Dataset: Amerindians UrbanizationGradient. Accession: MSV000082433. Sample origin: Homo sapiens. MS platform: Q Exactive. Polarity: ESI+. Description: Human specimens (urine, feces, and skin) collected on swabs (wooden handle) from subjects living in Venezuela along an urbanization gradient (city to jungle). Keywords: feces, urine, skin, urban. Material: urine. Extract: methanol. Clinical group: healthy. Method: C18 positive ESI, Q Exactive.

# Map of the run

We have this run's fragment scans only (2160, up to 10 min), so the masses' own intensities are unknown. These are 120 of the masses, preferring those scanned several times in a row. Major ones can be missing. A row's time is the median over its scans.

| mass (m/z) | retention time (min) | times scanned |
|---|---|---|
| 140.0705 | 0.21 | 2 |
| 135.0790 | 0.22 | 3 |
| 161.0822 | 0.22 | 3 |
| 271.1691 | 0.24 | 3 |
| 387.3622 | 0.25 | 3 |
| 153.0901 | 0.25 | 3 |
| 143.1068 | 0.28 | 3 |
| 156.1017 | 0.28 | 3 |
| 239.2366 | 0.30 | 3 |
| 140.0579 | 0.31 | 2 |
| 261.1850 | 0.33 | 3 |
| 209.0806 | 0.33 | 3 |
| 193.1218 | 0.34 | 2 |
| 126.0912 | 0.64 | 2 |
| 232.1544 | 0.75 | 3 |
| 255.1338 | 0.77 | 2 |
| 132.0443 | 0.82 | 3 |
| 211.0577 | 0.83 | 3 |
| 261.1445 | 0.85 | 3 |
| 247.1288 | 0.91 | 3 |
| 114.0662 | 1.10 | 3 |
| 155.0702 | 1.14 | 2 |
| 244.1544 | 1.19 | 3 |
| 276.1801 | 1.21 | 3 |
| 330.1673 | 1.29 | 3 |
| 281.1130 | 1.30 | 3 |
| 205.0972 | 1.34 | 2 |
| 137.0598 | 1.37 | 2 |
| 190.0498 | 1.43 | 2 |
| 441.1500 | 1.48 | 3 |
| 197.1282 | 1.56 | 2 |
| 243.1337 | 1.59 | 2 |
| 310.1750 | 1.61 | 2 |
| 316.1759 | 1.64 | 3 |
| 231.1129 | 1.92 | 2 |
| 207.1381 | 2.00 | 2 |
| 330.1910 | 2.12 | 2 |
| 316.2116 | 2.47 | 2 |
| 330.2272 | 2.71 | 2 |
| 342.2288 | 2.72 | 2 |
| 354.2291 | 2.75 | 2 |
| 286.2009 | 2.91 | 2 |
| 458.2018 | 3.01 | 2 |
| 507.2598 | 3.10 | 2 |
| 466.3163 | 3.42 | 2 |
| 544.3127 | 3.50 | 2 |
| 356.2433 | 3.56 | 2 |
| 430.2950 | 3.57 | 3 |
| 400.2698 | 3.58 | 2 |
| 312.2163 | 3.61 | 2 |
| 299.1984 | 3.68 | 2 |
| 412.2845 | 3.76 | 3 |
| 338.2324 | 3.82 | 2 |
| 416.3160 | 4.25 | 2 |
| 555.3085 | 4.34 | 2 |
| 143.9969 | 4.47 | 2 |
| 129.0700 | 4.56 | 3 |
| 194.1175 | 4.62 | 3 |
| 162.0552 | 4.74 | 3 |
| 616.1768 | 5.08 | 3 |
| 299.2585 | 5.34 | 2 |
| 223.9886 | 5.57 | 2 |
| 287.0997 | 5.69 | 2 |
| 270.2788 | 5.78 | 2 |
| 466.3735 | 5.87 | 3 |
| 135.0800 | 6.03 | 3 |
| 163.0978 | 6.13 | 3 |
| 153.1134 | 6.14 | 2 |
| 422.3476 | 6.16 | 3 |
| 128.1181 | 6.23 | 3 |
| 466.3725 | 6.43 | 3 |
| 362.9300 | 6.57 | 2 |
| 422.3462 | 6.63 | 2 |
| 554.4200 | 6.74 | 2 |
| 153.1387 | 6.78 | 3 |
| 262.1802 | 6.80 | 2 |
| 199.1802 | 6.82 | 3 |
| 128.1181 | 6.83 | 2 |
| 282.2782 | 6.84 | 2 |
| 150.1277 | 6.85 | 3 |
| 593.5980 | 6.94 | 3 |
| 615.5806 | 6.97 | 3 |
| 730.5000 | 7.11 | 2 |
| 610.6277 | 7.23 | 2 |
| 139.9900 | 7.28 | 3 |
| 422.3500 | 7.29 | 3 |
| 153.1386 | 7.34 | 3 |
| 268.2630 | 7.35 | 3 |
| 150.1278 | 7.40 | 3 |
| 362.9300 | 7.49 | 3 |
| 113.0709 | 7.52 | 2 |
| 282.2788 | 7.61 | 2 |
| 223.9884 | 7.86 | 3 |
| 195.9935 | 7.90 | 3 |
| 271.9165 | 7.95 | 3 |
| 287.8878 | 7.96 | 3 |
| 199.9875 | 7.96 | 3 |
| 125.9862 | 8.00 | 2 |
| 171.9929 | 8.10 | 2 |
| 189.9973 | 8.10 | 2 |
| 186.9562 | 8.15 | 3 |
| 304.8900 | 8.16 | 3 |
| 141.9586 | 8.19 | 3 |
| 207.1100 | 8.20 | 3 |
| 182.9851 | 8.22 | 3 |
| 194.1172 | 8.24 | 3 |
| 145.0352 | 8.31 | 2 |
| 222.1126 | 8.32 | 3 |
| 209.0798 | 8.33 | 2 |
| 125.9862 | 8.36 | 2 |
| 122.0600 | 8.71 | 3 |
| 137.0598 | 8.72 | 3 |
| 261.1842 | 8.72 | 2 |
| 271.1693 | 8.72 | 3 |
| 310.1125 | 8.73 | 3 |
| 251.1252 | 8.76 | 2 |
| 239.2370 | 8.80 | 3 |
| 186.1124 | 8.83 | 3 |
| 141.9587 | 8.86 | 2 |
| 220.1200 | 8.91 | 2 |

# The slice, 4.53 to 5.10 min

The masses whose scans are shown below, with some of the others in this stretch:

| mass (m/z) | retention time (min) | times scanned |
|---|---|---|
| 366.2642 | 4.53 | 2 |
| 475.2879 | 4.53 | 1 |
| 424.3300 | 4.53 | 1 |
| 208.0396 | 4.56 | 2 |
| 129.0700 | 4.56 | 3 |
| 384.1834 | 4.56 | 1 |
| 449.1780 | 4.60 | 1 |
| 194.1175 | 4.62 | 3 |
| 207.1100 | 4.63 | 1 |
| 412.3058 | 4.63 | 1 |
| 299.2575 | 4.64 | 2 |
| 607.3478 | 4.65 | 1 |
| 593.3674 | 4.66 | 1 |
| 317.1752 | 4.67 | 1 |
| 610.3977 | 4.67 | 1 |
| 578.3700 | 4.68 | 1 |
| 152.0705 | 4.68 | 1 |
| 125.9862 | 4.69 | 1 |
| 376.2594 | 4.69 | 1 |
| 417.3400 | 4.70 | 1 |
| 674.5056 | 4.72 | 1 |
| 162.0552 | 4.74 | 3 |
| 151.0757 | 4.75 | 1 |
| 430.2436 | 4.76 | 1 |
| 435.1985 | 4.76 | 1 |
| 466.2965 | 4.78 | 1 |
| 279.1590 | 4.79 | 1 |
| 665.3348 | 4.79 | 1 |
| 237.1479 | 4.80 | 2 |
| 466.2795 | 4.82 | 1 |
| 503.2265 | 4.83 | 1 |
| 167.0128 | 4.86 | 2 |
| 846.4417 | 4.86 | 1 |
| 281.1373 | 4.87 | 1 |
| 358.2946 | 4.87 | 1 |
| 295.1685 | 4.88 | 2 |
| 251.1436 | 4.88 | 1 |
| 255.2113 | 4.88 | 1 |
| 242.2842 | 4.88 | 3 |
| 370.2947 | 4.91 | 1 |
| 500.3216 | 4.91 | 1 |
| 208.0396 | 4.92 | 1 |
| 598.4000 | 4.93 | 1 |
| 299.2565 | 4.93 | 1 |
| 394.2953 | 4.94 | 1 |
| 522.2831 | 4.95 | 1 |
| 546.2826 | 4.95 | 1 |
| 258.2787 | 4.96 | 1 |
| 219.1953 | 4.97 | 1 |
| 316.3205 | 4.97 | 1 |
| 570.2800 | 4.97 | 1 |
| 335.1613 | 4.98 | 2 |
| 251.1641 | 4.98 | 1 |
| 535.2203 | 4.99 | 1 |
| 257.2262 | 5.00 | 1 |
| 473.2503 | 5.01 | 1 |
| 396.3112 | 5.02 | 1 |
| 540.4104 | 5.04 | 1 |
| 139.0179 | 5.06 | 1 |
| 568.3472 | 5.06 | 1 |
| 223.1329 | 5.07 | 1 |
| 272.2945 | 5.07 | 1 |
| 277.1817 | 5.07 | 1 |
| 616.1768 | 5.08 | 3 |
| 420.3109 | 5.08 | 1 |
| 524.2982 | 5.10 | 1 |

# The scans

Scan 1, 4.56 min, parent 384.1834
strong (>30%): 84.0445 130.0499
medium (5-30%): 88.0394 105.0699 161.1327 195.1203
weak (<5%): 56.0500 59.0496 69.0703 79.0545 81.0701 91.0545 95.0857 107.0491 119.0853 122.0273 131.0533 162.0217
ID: Ion C19H30NO5S+, likely [M+H]+ of C19H29NO5S; structure open. Confidence 0.77. Likely class: Carboxylic acids and derivatives.
Peak formulas, by exact mass: 195.1203 = C12H19S+ | 161.1327 = C12H17+ | 130.0499 = C5H8NO3+ | 119.0853 = C9H11+ | 105.0699 = C8H9+ | 88.0394 = C3H6NO2+ | 84.0445 = C4H6NO+

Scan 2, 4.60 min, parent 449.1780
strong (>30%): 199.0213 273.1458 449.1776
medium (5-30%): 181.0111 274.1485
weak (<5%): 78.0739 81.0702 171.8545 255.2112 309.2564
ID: Ion C21H30NaO9+, likely [M+Na]+ of C21H30O9; structure open. Confidence 0.84.
Peak formulas, by exact mass: 449.1776 = precursor | 273.1458 = C15H22NaO3+ | 199.0213 = C6H8NaO6+ | 181.0111 = C6H6NaO5+

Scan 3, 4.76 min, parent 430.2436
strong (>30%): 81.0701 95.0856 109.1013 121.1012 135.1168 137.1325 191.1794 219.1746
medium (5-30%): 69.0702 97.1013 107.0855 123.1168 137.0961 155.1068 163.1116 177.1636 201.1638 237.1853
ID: Ion C21H36NO8+, likely [M+NH4]+ of C21H32O8; structure open. Confidence 0.96.
Peak formulas, by exact mass: 237.1853 = C15H25O2+ | 219.1746 = C15H23O+ | 201.1638 = C15H21+ | 191.1794 = C14H23+ | 177.1636 = C13H21+ | 163.1116 = C11H15O+ | 155.1068 = C9H15O2+ | 137.1325 = C10H17+ | 137.0961 = C9H13O+ | 135.1168 = C10H15+ | 123.1168 = C9H15+ | 121.1012 = C9H13+ | 109.1013 = C8H13+ | 107.0855 = C8H11+ | 97.1013 = C7H13+ | 95.0856 = C7H11+ | 81.0701 = C6H9+ | 69.0702 = C5H9+

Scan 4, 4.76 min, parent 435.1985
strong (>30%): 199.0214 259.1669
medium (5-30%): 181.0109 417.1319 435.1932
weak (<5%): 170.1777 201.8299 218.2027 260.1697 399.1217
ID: Elutes with scan 3, and together they fit one molecule, C21H32O8, as [M+NH4]+ there and [M+Na]+ here. That would make the ion C21H32NaO8+.
Peak formulas, by exact mass: 259.1669 = C15H24NaO2+ | 199.0214 = C6H8NaO6+ | 181.0109 = C6H6NaO5+

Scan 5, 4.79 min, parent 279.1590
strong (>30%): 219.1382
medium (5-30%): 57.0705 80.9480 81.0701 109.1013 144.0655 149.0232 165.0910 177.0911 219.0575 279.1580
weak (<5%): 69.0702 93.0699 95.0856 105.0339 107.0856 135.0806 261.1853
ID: Ion formula C16H23O4+; adduct and structure open. Confidence 1.00.
Peak formulas, by exact mass: 279.1580 = precursor | 219.1382 = C14H19O2+ (C2H4O2 lost) | 177.0911 = C11H13O2+ | 165.0910 = C10H13O2+ | 149.0232 = C8H5O3+ | 109.1013 = C8H13+ | 107.0856 = C8H11+ | 105.0339 = C7H5O+ | 95.0856 = C7H11+ | 93.0699 = C7H9+ | 81.0701 = C6H9+ | 69.0702 = C5H9+ | 57.0705 = C4H9+

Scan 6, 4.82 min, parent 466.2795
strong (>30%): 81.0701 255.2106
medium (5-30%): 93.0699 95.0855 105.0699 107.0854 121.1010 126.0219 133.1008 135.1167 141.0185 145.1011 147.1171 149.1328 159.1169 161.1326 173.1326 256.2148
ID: Ion C25H40NO7+, likely [M+NH4]+ of C25H36O7; structure open. Confidence 0.94. Likely class: Steroids and steroid derivatives.
Peak formulas, by exact mass: 255.2106 = C19H27+ | 173.1326 = C13H17+ | 161.1326 = C12H17+ | 159.1169 = C12H15+ | 149.1328 = C11H17+ | 147.1171 = C11H15+ | 145.1011 = C11H13+ | 141.0185 = C6H5O4+ | 135.1167 = C10H15+ | 133.1008 = C10H13+ | 121.1010 = C9H13+ | 107.0854 = C8H11+ | 105.0699 = C8H9+ | 95.0855 = C7H11+ | 93.0699 = C7H9+ | 81.0701 = C6H9+

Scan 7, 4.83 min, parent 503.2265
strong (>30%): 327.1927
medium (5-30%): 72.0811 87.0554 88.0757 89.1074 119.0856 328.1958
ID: Small ions: 119.0856 C9H11+, 89.1074 C4H13N2+, 88.0757 C4H10NO+, 87.0554 C3H7N2O+, 72.0811 C4H10N+. Ranked ion formulas (unconfirmed): C26H32N4NaO5+ 0.08.

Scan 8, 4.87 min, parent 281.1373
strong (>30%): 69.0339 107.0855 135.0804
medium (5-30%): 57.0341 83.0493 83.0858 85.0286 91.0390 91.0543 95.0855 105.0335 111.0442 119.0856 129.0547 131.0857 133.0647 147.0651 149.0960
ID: Ion formula C15H21O5+; adduct and structure open. Confidence 1.00.
Candidates for C15H22O6 [M+H-H2O]+, with the chance of each: Cc1ccc(C2OC(CO)C(O)C(C(O)CO)O2)cc1C (27%) | Cc1ccc(C2OCC(O)C(C(O)C(O)CO)O2)cc1C (9%) | Cc1ccc(C2OCC(O)C(C(O)C(O)CO)O2)c(C)c1 (7%) | other (57%)
Peak formulas, by exact mass: 149.0960 = C10H13O+ | 147.0651 = C6H11O4+ | 135.0804 = C9H11O+ | 133.0647 = C9H9O+ | 131.0857 = C10H11+ | 129.0547 = C6H9O3+ | 119.0856 = C9H11+ | 111.0442 = C6H7O2+ | 107.0855 = C8H11+ | 105.0335 = C7H5O+ | 95.0855 = C7H11+ | 91.0543 = C7H7+ | 91.0390 = C3H7O3+ | 85.0286 = C4H5O2+ | 83.0858 = C6H11+ | 83.0493 = C5H7O+ | 69.0339 = C4H5O+ | 57.0341 = C3H5O+

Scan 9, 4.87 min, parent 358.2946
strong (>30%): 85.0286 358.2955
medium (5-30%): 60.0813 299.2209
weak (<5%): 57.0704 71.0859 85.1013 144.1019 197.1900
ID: Level 3: CAR 13:0 | C20H39NO4 | [M+H]+. The spectrum gives chain length, not branching or attachment site.
Peak formulas, by exact mass: 358.2955 = precursor | 299.2209 = C17H31O4+ (C3H9N lost) | 197.1900 = C13H25O+ | 85.0286 = C4H5O2+ | 60.0813 = C3H10N+

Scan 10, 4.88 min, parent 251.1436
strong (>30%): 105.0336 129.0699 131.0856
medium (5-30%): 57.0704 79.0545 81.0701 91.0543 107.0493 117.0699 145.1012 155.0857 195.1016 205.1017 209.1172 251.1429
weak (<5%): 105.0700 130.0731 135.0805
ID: Ion formula C18H19O+; adduct and structure open. Confidence 0.99.
Peak formulas, by exact mass: 251.1429 = precursor | 205.1017 = C16H13+ (C2H6O lost) | 155.0857 = C12H11+ (C6H8O lost) | 145.1012 = C11H13+ | 135.0805 = C9H11O+ | 131.0856 = C10H11+ | 129.0699 = C10H9+ | 117.0699 = C9H9+ | 107.0493 = C7H7O+ | 105.0700 = C8H9+ | 105.0336 = C7H5O+ | 91.0543 = C7H7+ | 81.0701 = C6H9+ | 79.0545 = C6H7+ | 57.0704 = C4H9+

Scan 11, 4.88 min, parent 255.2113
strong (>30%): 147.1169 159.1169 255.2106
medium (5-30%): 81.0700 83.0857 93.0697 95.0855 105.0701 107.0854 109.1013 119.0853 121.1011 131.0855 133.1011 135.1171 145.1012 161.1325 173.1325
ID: Ion formula C19H27+; adduct and structure open. Confidence 1.00. Likely class: Steroids and steroid derivatives.
Peak formulas, by exact mass: 255.2106 = precursor | 173.1325 = C13H17+ (C6H10 lost) | 161.1325 = C12H17+ (C7H10 lost) | 159.1169 = C12H15+ (C7H12 lost) | 147.1169 = C11H15+ | 145.1012 = C11H13+ | 135.1171 = C10H15+ | 133.1011 = C10H13+ | 131.0855 = C10H11+ | 121.1011 = C9H13+ | 119.0853 = C9H11+ | 109.1013 = C8H13+ | 107.0854 = C8H11+ | 105.0701 = C8H9+ | 95.0855 = C7H11+ | 93.0697 = C7H9+ | 83.0857 = C6H11+ | 81.0700 = C6H9+

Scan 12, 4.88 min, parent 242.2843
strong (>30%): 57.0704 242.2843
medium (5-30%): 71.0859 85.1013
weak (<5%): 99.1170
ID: Ion formula C16H36N+; adduct and structure open. Confidence 1.00. Likely class: Organonitrogen compounds.
Peak formulas, by exact mass: 242.2843 = precursor | 85.1013 = C6H13+ | 71.0859 = C5H11+ | 57.0704 = C4H9+

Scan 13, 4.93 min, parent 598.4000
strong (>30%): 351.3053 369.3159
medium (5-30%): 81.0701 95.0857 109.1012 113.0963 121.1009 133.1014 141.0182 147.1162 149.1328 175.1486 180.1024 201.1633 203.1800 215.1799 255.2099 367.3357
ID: Small ions: 149.1328 C11H17+, 147.1162 C11H15+, 133.1014 C10H13+, 121.1009 C9H13+, 113.0963 C7H13O+, 109.1012 C8H13+, 95.0857 C7H11+, 81.0701 C6H9+.

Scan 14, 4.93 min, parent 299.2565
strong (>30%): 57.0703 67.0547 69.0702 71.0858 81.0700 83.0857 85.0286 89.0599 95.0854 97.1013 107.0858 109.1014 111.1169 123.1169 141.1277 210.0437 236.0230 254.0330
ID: Ion C18H35O3+, likely [M+H]+ of C18H34O3; structure open. Confidence 0.73.
Candidates for C18H34O3 [M+H]+, with the chance of each: FA 18:1+1O, CCCCCCCCC1OC1CCCCCCCC(=O)O (10%) | 10-Oxooctadecanoic acid, CCCCCCCCC(=O)CCCCCCCCC(=O)O (4%) | other (86%)
Peak formulas, by exact mass: 141.1277 = C9H17O+ | 123.1169 = C9H15+ | 111.1169 = C8H15+ | 109.1014 = C8H13+ | 107.0858 = C8H11+ | 97.1013 = C7H13+ | 95.0854 = C7H11+ | 85.0286 = C4H5O2+ | 83.0857 = C6H11+ | 81.0700 = C6H9+ | 71.0858 = C5H11+ | 69.0702 = C5H9+ | 67.0547 = C5H7+ | 57.0703 = C4H9+

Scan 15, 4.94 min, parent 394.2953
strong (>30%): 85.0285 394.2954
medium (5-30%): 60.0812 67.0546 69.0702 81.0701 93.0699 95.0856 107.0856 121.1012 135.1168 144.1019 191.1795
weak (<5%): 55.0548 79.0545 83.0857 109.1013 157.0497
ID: Ion formula C23H40NO4+; adduct and structure open. Confidence 1.00. Likely class: Fatty Acyls.
Peak formulas, by exact mass: 394.2954 = precursor | 191.1795 = C14H23+ | 144.1019 = C7H14NO2+ | 135.1168 = C10H15+ | 121.1012 = C9H13+ | 109.1013 = C8H13+ | 107.0856 = C8H11+ | 95.0856 = C7H11+ | 93.0699 = C7H9+ | 85.0285 = C4H5O2+ | 81.0701 = C6H9+ | 79.0545 = C6H7+ | 69.0702 = C5H9+ | 67.0546 = C5H7+ | 60.0812 = C3H10N+

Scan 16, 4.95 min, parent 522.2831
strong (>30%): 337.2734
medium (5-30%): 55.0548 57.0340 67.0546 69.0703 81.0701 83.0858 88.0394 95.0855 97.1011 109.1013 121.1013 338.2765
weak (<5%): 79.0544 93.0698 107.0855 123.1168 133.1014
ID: Ion formula C24H45NO9P+; adduct and structure open. Confidence 0.99. Likely class: Glycerophospholipids.
Peak formulas, by exact mass: 337.2734 = C21H37O3+ | 133.1014 = C10H13+ | 121.1013 = C9H13+ | 109.1013 = C8H13+ | 97.1011 = C7H13+ | 95.0855 = C7H11+ | 93.0698 = C7H9+ | 88.0394 = C3H6NO2+ | 83.0858 = C6H11+ | 81.0701 = C6H9+ | 69.0703 = C5H9+ | 67.0546 = C5H7+ | 57.0340 = C3H5O+ | 55.0548 = C4H7+

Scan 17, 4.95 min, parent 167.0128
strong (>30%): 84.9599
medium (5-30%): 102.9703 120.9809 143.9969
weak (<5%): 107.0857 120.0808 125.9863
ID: Reads as inorganic or metal-containing ion. Confidence 0.80.

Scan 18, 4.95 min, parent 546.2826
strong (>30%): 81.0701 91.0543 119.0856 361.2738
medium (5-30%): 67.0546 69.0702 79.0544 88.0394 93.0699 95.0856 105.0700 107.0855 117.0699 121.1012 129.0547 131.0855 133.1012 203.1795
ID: A weak lead: LPS 20:4, C26H44NO9P, [M+H]+. Confidence 0.54.
Peak formulas, by exact mass: 361.2738 = C23H37O3+ | 203.1795 = C15H23+ | 133.1012 = C10H13+ | 131.0855 = C10H11+ | 129.0547 = C6H9O3+ | 121.1012 = C9H13+ | 119.0856 = C9H11+ | 117.0699 = C9H9+ | 107.0855 = C8H11+ | 105.0700 = C8H9+ | 95.0856 = C7H11+ | 93.0699 = C7H9+ | 91.0543 = C7H7+ | 88.0394 = C3H6NO2+ | 81.0701 = C6H9+ | 79.0544 = C6H7+ | 69.0702 = C5H9+ | 67.0546 = C5H7+

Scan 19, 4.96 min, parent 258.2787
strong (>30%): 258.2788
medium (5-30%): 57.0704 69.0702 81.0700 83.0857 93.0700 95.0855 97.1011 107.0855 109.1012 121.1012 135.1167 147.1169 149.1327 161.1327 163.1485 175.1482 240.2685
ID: Ion formula C16H36NO+; adduct and structure open. This scan alone may not settle the call.

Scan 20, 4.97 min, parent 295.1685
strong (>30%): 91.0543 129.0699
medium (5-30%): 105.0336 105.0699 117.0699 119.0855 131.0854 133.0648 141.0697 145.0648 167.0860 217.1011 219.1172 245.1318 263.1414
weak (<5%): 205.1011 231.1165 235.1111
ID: Ion formula probably C20H23O2+. Confidence 0.74.
Candidates for C20H22O2 [M+H]+, with the chance of each: uab-30, CC(=CC=CC(C)=CC(=O)O)C=C1CCCc2ccccc21 (10%) | other (90%)
Peak formulas, by exact mass: 245.1318 = C19H17+ | 235.1111 = C17H15O+ (C3H8O lost) | 231.1165 = C18H15+ | 219.1172 = C17H15+ (C3H8O2 lost) | 217.1011 = C17H13+ | 205.1011 = C16H13+ (C4H10O2 lost) | 167.0860 = C13H11+ | 145.0648 = C10H9O+ | 141.0697 = C11H9+ | 133.0648 = C9H9O+ | 131.0854 = C10H11+ | 129.0699 = C10H9+ | 119.0855 = C9H11+ | 117.0699 = C9H9+ | 105.0699 = C8H9+ | 105.0336 = C7H5O+ | 91.0543 = C7H7+

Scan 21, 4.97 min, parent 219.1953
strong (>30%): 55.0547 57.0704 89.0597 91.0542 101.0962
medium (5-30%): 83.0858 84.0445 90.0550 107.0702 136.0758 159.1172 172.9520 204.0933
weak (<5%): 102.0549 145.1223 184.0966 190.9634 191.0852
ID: Ion C12H27O3+, likely [M+H]+ of C12H26O3; structure open. Confidence 0.99. Likely class: Organooxygen compounds.
Candidates for C12H26O3 [M+H]+, with the chance of each: 1-[2-(2-butoxyethoxy)ethoxy]butane, CCCCOCCOCCOCCCC (38%) | other (62%)
Peak formulas, by exact mass: 107.0702 = C4H11O3+ | 101.0962 = C6H13O+ | 83.0858 = C6H11+ | 57.0704 = C4H9+ | 55.0547 = C4H7+

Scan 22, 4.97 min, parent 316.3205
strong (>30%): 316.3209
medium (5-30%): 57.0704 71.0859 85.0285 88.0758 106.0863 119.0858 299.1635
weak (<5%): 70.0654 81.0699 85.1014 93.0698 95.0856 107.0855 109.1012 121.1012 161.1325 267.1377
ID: Ion formula C19H42NO2+; adduct and structure open. This scan alone may not settle the call. Confidence 0.97.
Peak formulas, by exact mass: 316.3209 = precursor | 121.1012 = C9H13+ | 109.1012 = C8H13+ | 107.0855 = C8H11+ | 95.0856 = C7H11+ | 93.0698 = C7H9+ | 85.1014 = C6H13+ | 81.0699 = C6H9+ | 71.0859 = C5H11+ | 57.0704 = C4H9+

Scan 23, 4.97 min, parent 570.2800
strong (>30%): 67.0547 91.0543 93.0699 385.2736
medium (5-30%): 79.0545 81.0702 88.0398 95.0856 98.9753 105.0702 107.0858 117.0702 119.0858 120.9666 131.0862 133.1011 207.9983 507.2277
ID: Probably LPS 22:6, C28H44NO9P, as [M+H]+. Confidence 0.83.
Peak formulas, by exact mass: 385.2736 = C25H37O3+ | 133.1011 = C10H13+ | 131.0862 = C10H11+ | 119.0858 = C9H11+ | 117.0702 = C9H9+ | 107.0858 = C8H11+ | 105.0702 = C8H9+ | 95.0856 = C7H11+ | 93.0699 = C7H9+ | 91.0543 = C7H7+ | 88.0398 = C3H6NO2+ | 81.0702 = C6H9+ | 79.0545 = C6H7+ | 67.0547 = C5H7+

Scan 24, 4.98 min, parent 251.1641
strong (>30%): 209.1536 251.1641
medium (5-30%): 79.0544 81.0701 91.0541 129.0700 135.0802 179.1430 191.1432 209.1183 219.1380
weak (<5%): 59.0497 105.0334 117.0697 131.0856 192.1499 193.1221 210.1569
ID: Ion formula C15H23O3+; adduct and structure open. Confidence 1.00.
Peak formulas, by exact mass: 251.1641 = precursor | 219.1380 = C14H19O2+ (CH4O lost) | 209.1536 = C13H21O2+ (C2H2O lost) | 209.1183 = C12H17O3+ (C3H6 lost) | 193.1221 = C12H17O2+ (C3H6O lost) | 191.1432 = C13H19O+ (C2H4O2 lost) | 179.1430 = C12H19O+ (C3H4O2 lost) | 135.0802 = C9H11O+ | 131.0856 = C10H11+ | 129.0700 = C10H9+ | 117.0697 = C9H9+ | 105.0334 = C7H5O+ | 91.0541 = C7H7+ | 81.0701 = C6H9+ | 79.0544 = C6H7+ | 59.0497 = C3H7O+

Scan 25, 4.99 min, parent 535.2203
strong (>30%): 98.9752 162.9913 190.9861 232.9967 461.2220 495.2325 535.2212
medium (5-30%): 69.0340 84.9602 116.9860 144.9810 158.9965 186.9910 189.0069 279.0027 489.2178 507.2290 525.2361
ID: Precursor loses C2H2O3 to 461.2220. Small ions: 69.0340 C4H5O+.

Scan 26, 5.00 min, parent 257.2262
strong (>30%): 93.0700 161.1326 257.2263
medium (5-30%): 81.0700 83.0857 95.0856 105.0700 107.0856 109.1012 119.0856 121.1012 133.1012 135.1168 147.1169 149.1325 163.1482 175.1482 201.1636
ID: Ion formula C19H29+; adduct and structure open. Confidence 1.00. Likely class: Steroids and steroid derivatives.
Candidates, with the chance of each: Androstane-3,17-diol, CC12CCC3C(CCC4CC(O)CCC43C)C1CCC2O as [M+H-2H2O]+ (8%) | CC12CCCC1C1CC=C3CC(O)CCC3(C)C1CC2 as [M+H-H2O]+ (8%) | CC12CCCC=C1CCC1C2CCC2(C)C(O)CCC12 as [M+H-H2O]+ (8%) | other (76%)
Peak formulas, by exact mass: 257.2263 = precursor | 201.1636 = C15H21+ (C4H8 lost) | 175.1482 = C13H19+ (C6H10 lost) | 163.1482 = C12H19+ (C7H10 lost) | 161.1326 = C12H17+ (C7H12 lost) | 149.1325 = C11H17+ | 147.1169 = C11H15+ | 135.1168 = C10H15+ | 133.1012 = C10H13+ | 121.1012 = C9H13+ | 119.0856 = C9H11+ | 109.1012 = C8H13+ | 107.0856 = C8H11+ | 105.0700 = C8H9+ | 95.0856 = C7H11+ | 93.0700 = C7H9+ | 83.0857 = C6H11+ | 81.0700 = C6H9+

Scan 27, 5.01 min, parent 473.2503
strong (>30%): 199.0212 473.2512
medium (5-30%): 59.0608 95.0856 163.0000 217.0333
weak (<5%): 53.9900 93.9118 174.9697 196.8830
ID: Ion C25H38NaO7+, likely [M+Na]+ of C25H38O7; structure open. Confidence 0.72.
Candidates for C25H38O7 [M+Na]+, with the chance of each: CC12C=CCC1C1CCC3CC(OC4OC(C(=O)O)C(O)C(O)C4O)CCC3(C)C1CC2 (50%) | other (50%)
Peak formulas, by exact mass: 473.2512 = precursor | 217.0333 = C8H9O7+ | 199.0212 = C6H8NaO6+ | 163.0000 = C6H4NaO4+ | 95.0856 = C7H11+

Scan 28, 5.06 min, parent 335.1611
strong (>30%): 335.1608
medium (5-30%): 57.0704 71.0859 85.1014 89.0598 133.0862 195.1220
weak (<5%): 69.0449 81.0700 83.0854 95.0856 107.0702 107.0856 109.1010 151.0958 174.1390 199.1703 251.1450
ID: Small ions: 133.0862 C6H13O3+, 109.1010 C8H13+, 107.0856 C8H11+, 107.0702 C4H11O3+, 95.0856 C7H11+, 89.0598 C4H9O2+, 85.1014 C6H13+, 83.0854 C6H11+, 81.0700 C6H9+, 71.0859 C5H11+, 69.0449 C3H5N2+, 57.0704 C4H9+. Commonly read as 133.0862 (polyethylene glycol unit), 89.0598 (polyethylene glycol unit), though other structures fit. Ranked ion formulas (unconfirmed): C15H28O6P+ 0.38; C17H23N2O5+ 0.13.

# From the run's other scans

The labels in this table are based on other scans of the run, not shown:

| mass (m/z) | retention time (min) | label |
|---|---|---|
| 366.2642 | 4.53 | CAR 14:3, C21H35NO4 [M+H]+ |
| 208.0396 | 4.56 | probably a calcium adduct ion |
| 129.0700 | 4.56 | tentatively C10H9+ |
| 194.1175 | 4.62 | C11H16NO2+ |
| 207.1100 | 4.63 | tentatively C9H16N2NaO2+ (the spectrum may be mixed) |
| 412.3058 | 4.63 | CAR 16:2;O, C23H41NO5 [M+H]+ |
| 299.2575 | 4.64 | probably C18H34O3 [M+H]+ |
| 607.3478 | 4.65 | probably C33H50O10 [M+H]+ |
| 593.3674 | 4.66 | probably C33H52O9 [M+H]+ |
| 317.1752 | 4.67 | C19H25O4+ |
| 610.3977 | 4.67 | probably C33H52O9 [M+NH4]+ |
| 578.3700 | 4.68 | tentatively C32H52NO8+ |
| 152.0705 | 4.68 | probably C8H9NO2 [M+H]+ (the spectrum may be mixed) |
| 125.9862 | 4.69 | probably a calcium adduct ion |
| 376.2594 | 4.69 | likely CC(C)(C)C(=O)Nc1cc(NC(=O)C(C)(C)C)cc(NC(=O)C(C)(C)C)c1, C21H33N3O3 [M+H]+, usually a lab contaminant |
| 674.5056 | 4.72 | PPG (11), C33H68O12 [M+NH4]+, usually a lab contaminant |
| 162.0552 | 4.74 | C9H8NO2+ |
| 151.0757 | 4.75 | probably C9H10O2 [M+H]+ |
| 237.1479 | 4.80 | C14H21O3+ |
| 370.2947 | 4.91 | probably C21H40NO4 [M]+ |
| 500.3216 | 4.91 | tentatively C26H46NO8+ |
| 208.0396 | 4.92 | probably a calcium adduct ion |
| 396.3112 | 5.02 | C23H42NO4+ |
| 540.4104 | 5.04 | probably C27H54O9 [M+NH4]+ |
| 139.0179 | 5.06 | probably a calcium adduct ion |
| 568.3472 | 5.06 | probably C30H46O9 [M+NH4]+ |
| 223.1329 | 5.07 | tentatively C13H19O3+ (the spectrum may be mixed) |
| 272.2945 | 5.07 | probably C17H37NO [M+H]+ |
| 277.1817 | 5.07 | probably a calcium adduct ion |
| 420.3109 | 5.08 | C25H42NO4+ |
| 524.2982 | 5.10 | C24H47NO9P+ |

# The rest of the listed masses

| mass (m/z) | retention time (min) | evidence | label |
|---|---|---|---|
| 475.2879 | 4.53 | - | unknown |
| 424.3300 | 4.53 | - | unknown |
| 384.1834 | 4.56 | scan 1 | probably C19H29NO5S [M+H]+ |
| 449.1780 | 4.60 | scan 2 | probably C21H30O9 [M+Na]+ |
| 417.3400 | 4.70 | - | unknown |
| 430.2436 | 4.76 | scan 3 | probably C21H32O8 [M+NH4]+ |
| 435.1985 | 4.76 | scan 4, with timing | probably [M+Na]+ of the molecule that gives 430.2436 (C21H32O8) |
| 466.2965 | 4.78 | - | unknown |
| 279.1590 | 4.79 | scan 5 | C16H23O4+ |
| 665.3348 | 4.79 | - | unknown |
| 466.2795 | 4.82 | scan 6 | probably C25H36O7 [M+NH4]+ |
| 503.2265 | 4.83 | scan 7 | unknown |
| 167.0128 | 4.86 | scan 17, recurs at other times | probably an inorganic or metal-containing ion (perhaps background, or a peak's tail) |
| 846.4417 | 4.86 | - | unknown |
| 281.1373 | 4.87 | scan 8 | C15H21O5+ |
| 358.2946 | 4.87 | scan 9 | CAR 13:0, C20H39NO4 [M+H]+ |
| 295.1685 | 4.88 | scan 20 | tentatively C20H23O2+ |
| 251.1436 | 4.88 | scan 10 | C18H19O+ |
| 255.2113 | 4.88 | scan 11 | C19H27+ |
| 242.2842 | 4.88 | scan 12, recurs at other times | C16H36N+ (perhaps background, or a peak's tail) |
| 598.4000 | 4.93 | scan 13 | unknown |
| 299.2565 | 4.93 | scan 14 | probably C18H34O3 [M+H]+ |
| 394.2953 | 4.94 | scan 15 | C23H40NO4+ |
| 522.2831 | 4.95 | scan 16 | C24H45NO9P+ |
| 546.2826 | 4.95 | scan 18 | tentatively LPS 20:4, C26H44NO9P [M+H]+ |
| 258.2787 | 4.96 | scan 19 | probably C16H36NO+ |
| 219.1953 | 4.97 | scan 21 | probably C12H26O3 [M+H]+ |
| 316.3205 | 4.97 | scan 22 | probably C19H42NO2+ |
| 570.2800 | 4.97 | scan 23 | likely LPS 22:6, C28H44NO9P [M+H]+ |
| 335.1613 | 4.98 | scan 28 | unknown |
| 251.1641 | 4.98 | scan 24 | C15H23O3+ |
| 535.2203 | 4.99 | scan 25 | unknown |
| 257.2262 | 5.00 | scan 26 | C19H29+ |
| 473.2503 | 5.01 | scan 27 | probably C25H38O7 [M+Na]+ |
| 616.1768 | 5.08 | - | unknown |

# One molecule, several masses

- At 4.76 min, 2 masses probably come from one molecule, C21H32O8: 430.2436 [M+NH4]+ and 435.1985 [M+Na]+.